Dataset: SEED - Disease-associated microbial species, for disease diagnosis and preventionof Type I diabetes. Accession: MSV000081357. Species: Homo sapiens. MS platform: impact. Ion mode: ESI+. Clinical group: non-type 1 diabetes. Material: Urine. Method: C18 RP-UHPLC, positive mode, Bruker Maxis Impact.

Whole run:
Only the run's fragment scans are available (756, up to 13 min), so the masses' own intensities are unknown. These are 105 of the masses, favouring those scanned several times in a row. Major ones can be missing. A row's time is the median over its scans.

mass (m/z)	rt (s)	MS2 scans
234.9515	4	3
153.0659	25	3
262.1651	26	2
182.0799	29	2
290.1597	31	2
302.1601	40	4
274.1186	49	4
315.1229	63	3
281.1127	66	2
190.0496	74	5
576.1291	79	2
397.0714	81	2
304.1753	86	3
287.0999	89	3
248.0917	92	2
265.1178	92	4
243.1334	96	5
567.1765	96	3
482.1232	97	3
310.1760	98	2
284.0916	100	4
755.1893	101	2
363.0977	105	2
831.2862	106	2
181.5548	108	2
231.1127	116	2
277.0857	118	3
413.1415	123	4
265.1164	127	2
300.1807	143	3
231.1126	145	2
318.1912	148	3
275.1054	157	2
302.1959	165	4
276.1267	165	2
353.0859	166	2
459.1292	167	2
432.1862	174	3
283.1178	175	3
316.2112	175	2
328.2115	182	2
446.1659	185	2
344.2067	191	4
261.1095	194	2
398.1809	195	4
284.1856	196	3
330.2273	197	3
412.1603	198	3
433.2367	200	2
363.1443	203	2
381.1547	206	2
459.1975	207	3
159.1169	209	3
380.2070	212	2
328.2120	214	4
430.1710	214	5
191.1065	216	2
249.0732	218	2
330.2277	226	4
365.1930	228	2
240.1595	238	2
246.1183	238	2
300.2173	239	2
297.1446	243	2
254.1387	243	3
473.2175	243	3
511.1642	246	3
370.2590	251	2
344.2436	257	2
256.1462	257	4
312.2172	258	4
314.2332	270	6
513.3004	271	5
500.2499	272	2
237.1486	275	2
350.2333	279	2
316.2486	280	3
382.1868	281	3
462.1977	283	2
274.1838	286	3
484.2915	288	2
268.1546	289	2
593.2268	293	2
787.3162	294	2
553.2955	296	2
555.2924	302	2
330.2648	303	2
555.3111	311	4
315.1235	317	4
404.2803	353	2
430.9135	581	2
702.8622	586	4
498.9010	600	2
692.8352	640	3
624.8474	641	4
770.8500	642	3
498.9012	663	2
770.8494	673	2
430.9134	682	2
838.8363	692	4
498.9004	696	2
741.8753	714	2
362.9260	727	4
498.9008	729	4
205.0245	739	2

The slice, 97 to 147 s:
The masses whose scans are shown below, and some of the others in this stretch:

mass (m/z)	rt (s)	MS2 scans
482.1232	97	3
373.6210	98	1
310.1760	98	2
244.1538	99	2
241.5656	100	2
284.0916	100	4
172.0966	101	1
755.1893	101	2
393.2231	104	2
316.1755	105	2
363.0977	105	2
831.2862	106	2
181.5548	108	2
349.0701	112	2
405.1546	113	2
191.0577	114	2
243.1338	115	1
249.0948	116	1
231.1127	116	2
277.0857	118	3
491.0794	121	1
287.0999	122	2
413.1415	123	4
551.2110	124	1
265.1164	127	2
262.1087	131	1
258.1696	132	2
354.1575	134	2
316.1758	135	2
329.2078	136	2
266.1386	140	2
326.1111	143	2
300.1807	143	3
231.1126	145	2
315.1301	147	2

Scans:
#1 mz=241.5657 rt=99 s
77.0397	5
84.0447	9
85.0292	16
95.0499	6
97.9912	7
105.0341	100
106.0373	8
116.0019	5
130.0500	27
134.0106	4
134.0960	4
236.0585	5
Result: Unassigned.

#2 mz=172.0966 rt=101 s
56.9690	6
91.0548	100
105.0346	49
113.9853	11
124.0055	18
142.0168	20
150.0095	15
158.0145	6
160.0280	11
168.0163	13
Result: Tentative composition C8H14NO3+.

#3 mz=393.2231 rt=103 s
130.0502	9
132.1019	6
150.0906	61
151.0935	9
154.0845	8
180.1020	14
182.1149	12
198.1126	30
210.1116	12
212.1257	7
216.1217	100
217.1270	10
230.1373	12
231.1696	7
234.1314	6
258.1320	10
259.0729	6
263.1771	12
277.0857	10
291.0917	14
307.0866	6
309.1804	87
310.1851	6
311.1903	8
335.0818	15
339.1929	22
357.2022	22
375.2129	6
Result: Losses from the precursor: 2 H2O to 357.2022, 3 H2O to 339.1929. Low-mass fragments fit 130.0502 C5H8NO3+.

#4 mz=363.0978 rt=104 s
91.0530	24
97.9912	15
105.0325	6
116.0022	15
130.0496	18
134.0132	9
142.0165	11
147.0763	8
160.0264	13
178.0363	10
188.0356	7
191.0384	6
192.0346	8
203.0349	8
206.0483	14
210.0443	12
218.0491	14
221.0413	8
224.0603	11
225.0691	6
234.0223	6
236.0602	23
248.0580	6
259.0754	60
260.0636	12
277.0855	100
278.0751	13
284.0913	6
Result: Low-mass fragments fit 147.0763 C5H11N2O3+, 130.0496 C5H8NO3+.

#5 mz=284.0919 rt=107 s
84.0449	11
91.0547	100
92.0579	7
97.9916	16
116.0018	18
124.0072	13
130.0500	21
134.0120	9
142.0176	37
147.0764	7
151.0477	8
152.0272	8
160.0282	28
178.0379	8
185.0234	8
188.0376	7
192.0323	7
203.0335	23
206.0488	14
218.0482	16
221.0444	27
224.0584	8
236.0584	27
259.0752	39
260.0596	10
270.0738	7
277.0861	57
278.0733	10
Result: Low-mass fragments fit 147.0764 C5H11N2O3+, 130.0500 C5H8NO3+, 91.0547 C7H7+, 84.0449 C4H6NO+. Possible markers: 91.0547 (benzyl or tropylium).

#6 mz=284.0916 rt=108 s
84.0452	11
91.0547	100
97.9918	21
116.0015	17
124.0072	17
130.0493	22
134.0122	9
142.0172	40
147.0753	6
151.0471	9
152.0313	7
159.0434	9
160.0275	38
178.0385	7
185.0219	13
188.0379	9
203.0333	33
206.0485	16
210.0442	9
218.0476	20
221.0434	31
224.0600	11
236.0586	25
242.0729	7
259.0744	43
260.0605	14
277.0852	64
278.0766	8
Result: Low-mass fragments fit 130.0493 C5H8NO3+, 91.0547 C7H7+, 84.0452 C4H6NO+. Possible markers: 91.0547 (benzyl or tropylium).

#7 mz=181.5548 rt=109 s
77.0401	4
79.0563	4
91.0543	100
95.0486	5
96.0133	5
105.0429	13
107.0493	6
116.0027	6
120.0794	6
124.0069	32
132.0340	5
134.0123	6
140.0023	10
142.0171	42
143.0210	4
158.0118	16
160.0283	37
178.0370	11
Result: No confident match or formula.

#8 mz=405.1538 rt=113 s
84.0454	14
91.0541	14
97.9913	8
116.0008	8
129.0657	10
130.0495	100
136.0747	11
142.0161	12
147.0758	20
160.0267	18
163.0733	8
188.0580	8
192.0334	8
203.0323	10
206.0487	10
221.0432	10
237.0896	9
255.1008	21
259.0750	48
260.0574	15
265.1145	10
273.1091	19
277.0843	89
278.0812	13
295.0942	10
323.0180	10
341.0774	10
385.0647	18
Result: Low-mass fragments fit 147.0758 C5H11N2O3+, 130.0495 C5H8NO3+, 129.0657 C5H9N2O2+, 91.0541 C7H7+.

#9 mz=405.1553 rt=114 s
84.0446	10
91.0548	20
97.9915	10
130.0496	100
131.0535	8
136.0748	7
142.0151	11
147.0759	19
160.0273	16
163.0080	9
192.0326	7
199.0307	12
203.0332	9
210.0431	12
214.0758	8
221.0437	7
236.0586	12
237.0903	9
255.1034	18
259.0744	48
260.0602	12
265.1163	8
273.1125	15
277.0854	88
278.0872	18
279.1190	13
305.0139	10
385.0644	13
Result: Losses from the precursor: C5H8O4 to 273.1125. Low-mass fragments fit 147.0759 C5H11N2O3+, 130.0496 C5H8NO3+, 91.0548 C7H7+, 84.0446 C4H6NO+. Possible markers: 91.0548 (benzyl or tropylium).

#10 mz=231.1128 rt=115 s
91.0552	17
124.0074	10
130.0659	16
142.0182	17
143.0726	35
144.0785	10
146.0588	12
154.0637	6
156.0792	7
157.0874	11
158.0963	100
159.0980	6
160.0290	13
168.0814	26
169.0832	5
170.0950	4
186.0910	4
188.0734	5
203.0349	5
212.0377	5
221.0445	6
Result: [M+H]+ of C13H14N2O2, probably Tetrahydroharman-3-carboxylic acid, CC1NC(C(=O)O)Cc2c1[nH]c1ccccc21. Likely class: Harmala alkaloids. This scan alone may not settle the call.
Assigned peaks: m/z 91.0552 C7H7+ | m/z 130.0659 C9H8N+ indolylmethyl (quinolinium) | m/z 143.0726 C10H9N+• | m/z 158.0963 C11H12N+ | m/z 168.0814 C12H10N+ | m/z 186.0910 C12H12NO+
Candidates for C13H14N2O2 [M+H]+, with the chance of each: Tetrahydroharman-3-carboxylic acid, CC1NC(C(=O)O)Cc2c1[nH]c1ccccc21, p=0.80 | other, p=0.20

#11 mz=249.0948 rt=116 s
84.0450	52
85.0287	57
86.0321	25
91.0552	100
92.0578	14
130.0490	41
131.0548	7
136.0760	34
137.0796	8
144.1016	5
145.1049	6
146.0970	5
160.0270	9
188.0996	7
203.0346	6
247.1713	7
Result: Tentative composition C13H14NO4+. What was isolated is the M+1 isotope of that ion.

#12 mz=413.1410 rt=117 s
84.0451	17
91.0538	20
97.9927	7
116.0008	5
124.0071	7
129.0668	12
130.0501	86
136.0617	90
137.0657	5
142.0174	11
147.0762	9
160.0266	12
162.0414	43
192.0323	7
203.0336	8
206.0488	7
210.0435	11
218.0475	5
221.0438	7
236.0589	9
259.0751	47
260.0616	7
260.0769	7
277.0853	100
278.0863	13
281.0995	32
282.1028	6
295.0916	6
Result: Composition C15H21N6O8+; not identified further. Likely class: Purine nucleosides.
Assigned peaks: m/z 84.0451 C4H6NO+ | m/z 91.0538 C7H7+ | m/z 129.0668 C5H9N2O2+ | m/z 130.0501 C5H8NO3+ | m/z 136.0617 C5H6N5+ | m/z 147.0762 C5H11N2O3+ | m/z 162.0414 C6H4N5O+ | m/z 203.0336 C11H7O4+ | m/z 221.0438 C11H9O5+ | m/z 260.0616 C7H10N5O6+ | m/z 281.0995 C10H13N6O4+ | m/z 295.0916 C13H15N2O6+

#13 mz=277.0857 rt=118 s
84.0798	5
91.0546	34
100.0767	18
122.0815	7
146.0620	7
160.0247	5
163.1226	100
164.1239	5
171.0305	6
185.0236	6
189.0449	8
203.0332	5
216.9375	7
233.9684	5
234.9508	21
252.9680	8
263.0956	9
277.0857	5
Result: Tentative composition C18H13O3+. Possibly formed in the source. Much of the strong signal is not assigned to this ion.

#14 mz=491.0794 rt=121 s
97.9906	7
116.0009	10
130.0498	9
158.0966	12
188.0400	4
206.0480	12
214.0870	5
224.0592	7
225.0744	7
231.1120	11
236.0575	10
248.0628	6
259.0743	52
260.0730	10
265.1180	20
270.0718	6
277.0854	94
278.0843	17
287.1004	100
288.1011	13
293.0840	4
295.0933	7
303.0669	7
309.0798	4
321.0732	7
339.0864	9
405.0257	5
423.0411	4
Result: Formula candidates: C18H23N2O10S2+ 0.29. Low-mass fragments fit 158.0966 C11H12N+, 130.0498 C5H8NO3+.

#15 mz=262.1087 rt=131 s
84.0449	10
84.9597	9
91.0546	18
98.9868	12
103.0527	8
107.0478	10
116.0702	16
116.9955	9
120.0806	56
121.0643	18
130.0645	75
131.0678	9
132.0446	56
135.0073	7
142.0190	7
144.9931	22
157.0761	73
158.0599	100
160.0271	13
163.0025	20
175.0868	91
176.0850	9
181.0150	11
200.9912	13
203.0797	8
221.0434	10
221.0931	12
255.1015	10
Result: Tentative composition C14H16NO4+. This spectrum alone may not be enough to confirm it.
Assigned peaks: m/z 84.0449 C4H6NO+ | m/z 91.0546 C7H7+ | m/z 116.0702 C5H10NO2+ | m/z 120.0806 C8H10N+ | m/z 121.0643 C8H9O+ | m/z 130.0645 C9H8N+ | m/z 132.0446 C8H6NO+ | m/z 158.0599 C10H8NO+

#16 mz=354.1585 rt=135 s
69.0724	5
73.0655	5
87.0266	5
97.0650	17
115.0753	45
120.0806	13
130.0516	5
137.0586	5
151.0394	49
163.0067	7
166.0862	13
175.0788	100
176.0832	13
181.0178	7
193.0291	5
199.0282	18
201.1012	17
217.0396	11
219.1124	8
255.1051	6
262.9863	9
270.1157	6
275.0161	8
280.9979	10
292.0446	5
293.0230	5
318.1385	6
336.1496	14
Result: Tentative composition C14H28NO7S+. This scan alone may not settle the call.
Assigned peaks: m/z 73.0655 C4H9O+ | m/z 87.0266 C4H7S+ | m/z 97.0650 C6H9O+ | m/z 115.0753 C6H11O2+ | m/z 120.0806 C8H10N+ | m/z 151.0394 C8H7O3+ | m/z 163.0067 C5H7O4S+ | m/z 166.0862 C9H12NO2+ | m/z 175.0788 C8H15O2S+ | m/z 199.0282 C5H11O6S+ | m/z 255.1051 C13H19O3S+ | m/z 270.1157 C13H20NO3S+ | m/z 318.1385 C14H24NO5S+ | m/z 336.1496 C14H26NO6S+

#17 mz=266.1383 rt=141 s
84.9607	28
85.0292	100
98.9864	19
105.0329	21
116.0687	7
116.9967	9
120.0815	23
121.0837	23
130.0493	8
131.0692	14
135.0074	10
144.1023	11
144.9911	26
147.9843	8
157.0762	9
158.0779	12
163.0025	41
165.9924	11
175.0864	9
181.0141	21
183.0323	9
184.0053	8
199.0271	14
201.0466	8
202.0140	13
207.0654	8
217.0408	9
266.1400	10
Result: Tentative composition C14H20NO4+. Much of the strong signal is not assigned to this ion.

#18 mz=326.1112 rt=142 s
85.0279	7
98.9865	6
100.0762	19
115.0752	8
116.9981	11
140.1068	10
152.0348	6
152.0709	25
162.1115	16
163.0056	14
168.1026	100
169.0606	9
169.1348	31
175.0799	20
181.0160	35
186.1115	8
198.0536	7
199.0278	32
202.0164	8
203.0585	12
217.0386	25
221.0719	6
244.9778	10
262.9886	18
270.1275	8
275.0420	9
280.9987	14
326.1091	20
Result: Ion C15H17N3NaO4+, likely [M+Na]+ of C15H17N3O4; structure open.
Assigned peaks: m/z 85.0279 C4H5O2+ | m/z 100.0762 C5H10NO+ | m/z 115.0752 C6H11O2+ | m/z 140.1068 C8H14NO+ | m/z 152.0348 C7H6NO3+ | m/z 152.0709 C8H10NO2+ | m/z 168.1026 C9H14NO2+ | m/z 169.0606 C7H9N2O3+ | m/z 198.0536 C10H9NNaO2+ | m/z 203.0585 C12H8N2Na+ | m/z 221.0719 C14H9N2O+ | m/z 326.1091 precursor
Candidates for C15H17N3O4 [M+Na]+, with the chance of each: indol-3-ylacetylglutamine, NC(=O)CCC(NC(=O)Cc1c[nH]c2ccccc12)C(=O)O, p=0.35 | other, p=0.65

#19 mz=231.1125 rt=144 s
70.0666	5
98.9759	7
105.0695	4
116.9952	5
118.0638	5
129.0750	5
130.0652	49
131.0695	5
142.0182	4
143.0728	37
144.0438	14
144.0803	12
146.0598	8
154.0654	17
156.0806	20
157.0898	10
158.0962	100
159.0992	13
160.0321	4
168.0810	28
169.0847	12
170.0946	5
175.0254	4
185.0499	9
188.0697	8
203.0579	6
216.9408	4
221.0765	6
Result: Formula C13H14N2O2, ion [M+H]+. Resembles Tetrahydroharman-3-carboxylic acid (CC1NC(C(=O)O)Cc2c1[nH]c1ccccc21) but not peak for peak; possibly an isomer. Belongs to Harmala alkaloids.
Assigned peaks: m/z 130.0652 C9H8N+ | m/z 143.0728 C10H9N+• | m/z 144.0803 C10H10N+ | m/z 146.0598 C9H8NO+ | m/z 154.0654 C11H8N+ | m/z 156.0806 C11H10N+ | m/z 158.0962 C11H12N+ | m/z 168.0810 C12H10N+ | m/z 188.0697 C11H10NO2+

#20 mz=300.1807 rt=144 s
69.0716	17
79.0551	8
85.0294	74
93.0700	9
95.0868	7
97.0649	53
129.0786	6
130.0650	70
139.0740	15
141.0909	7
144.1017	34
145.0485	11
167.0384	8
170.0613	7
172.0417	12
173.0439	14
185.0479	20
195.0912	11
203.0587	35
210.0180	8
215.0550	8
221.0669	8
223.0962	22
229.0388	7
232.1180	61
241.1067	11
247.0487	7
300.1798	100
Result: CAR 8:2;O, C15H25NO5, [M+H]+; acylcarnitine by its class-specific fragments. Only the carbons, unsaturation and extra oxygens of the chain are known.
Assigned peaks: m/z 79.0551 C6H7+ | m/z 85.0294 C4H5O2+ | m/z 93.0700 C7H9+ | m/z 97.0649 C6H9O+ | m/z 130.0650 C9H8N+ | m/z 141.0909 C8H13O2+ | m/z 144.1017 C7H14NO2+ | m/z 173.0439 C7H9O5+ | m/z 223.0962 C12H15O4+ | m/z 232.1180 C10H18NO5+ | m/z 241.1067 C12H17O5+ | m/z 300.1798 precursor

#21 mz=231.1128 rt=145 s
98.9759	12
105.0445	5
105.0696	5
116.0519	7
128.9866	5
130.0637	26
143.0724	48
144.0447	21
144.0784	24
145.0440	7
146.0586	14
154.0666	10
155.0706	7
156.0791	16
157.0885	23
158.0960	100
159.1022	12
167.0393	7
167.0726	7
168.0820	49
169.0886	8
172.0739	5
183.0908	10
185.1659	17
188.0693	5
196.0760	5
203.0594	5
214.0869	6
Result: [M+H]+ of C13H14N2O2, probably Tetrahydroharman-3-carboxylic acid, CC1NC(C(=O)O)Cc2c1[nH]c1ccccc21. Likely class: Harmala alkaloids. This scan alone may not settle the call.
Assigned peaks: m/z 105.0445 C6H5N2+ | m/z 105.0696 C8H9+ | m/z 143.0724 C10H9N+• | m/z 144.0447 C9H6NO+ | m/z 157.0885 C11H11N+• | m/z 158.0960 C11H12N+ | m/z 183.0908 C12H11N2+ | m/z 196.0760 C13H10NO+ | m/z 214.0869 C13H12NO2+
Candidates for C13H14N2O2 [M+H]+, with the chance of each: Tetrahydroharman-3-carboxylic acid, CC1NC(C(=O)O)Cc2c1[nH]c1ccccc21, p=0.80 | other, p=0.20

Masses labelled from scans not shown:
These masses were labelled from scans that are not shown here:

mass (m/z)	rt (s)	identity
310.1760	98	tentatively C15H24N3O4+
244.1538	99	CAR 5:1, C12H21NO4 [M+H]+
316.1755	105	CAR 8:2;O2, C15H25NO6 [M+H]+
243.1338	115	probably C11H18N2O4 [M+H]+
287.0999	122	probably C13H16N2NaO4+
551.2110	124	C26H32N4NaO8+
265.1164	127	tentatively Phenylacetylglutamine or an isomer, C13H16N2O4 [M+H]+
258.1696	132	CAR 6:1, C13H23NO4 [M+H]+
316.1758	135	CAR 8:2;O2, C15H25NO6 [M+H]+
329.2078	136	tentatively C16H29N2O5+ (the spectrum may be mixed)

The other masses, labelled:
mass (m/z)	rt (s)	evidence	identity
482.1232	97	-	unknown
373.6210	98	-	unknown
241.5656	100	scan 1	unknown
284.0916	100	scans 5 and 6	unknown
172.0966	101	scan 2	tentatively C8H14NO3+
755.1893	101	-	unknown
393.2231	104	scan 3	unknown
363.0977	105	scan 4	unknown
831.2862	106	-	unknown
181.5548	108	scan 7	unknown
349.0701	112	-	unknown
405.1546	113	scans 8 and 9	unknown
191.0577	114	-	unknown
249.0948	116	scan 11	perhaps an isotope peak of C13H14NO4+
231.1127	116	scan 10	likely Tetrahydroharman-3-carboxylic acid, C13H14N2O2 [M+H]+
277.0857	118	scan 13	tentatively C18H13O3+ (the spectrum may be mixed)
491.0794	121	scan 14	unknown
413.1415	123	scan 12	C15H21N6O8+
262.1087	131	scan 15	tentatively C14H16NO4+
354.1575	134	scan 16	tentatively C14H28NO7S+
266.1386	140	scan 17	tentatively C14H20NO4+ (the spectrum may be mixed)
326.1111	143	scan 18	probably C15H17N3O4 [M+Na]+
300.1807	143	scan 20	CAR 8:2;O, C15H25NO5 [M+H]+
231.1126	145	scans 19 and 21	likely Tetrahydroharman-3-carboxylic acid, C13H14N2O2 [M+H]+
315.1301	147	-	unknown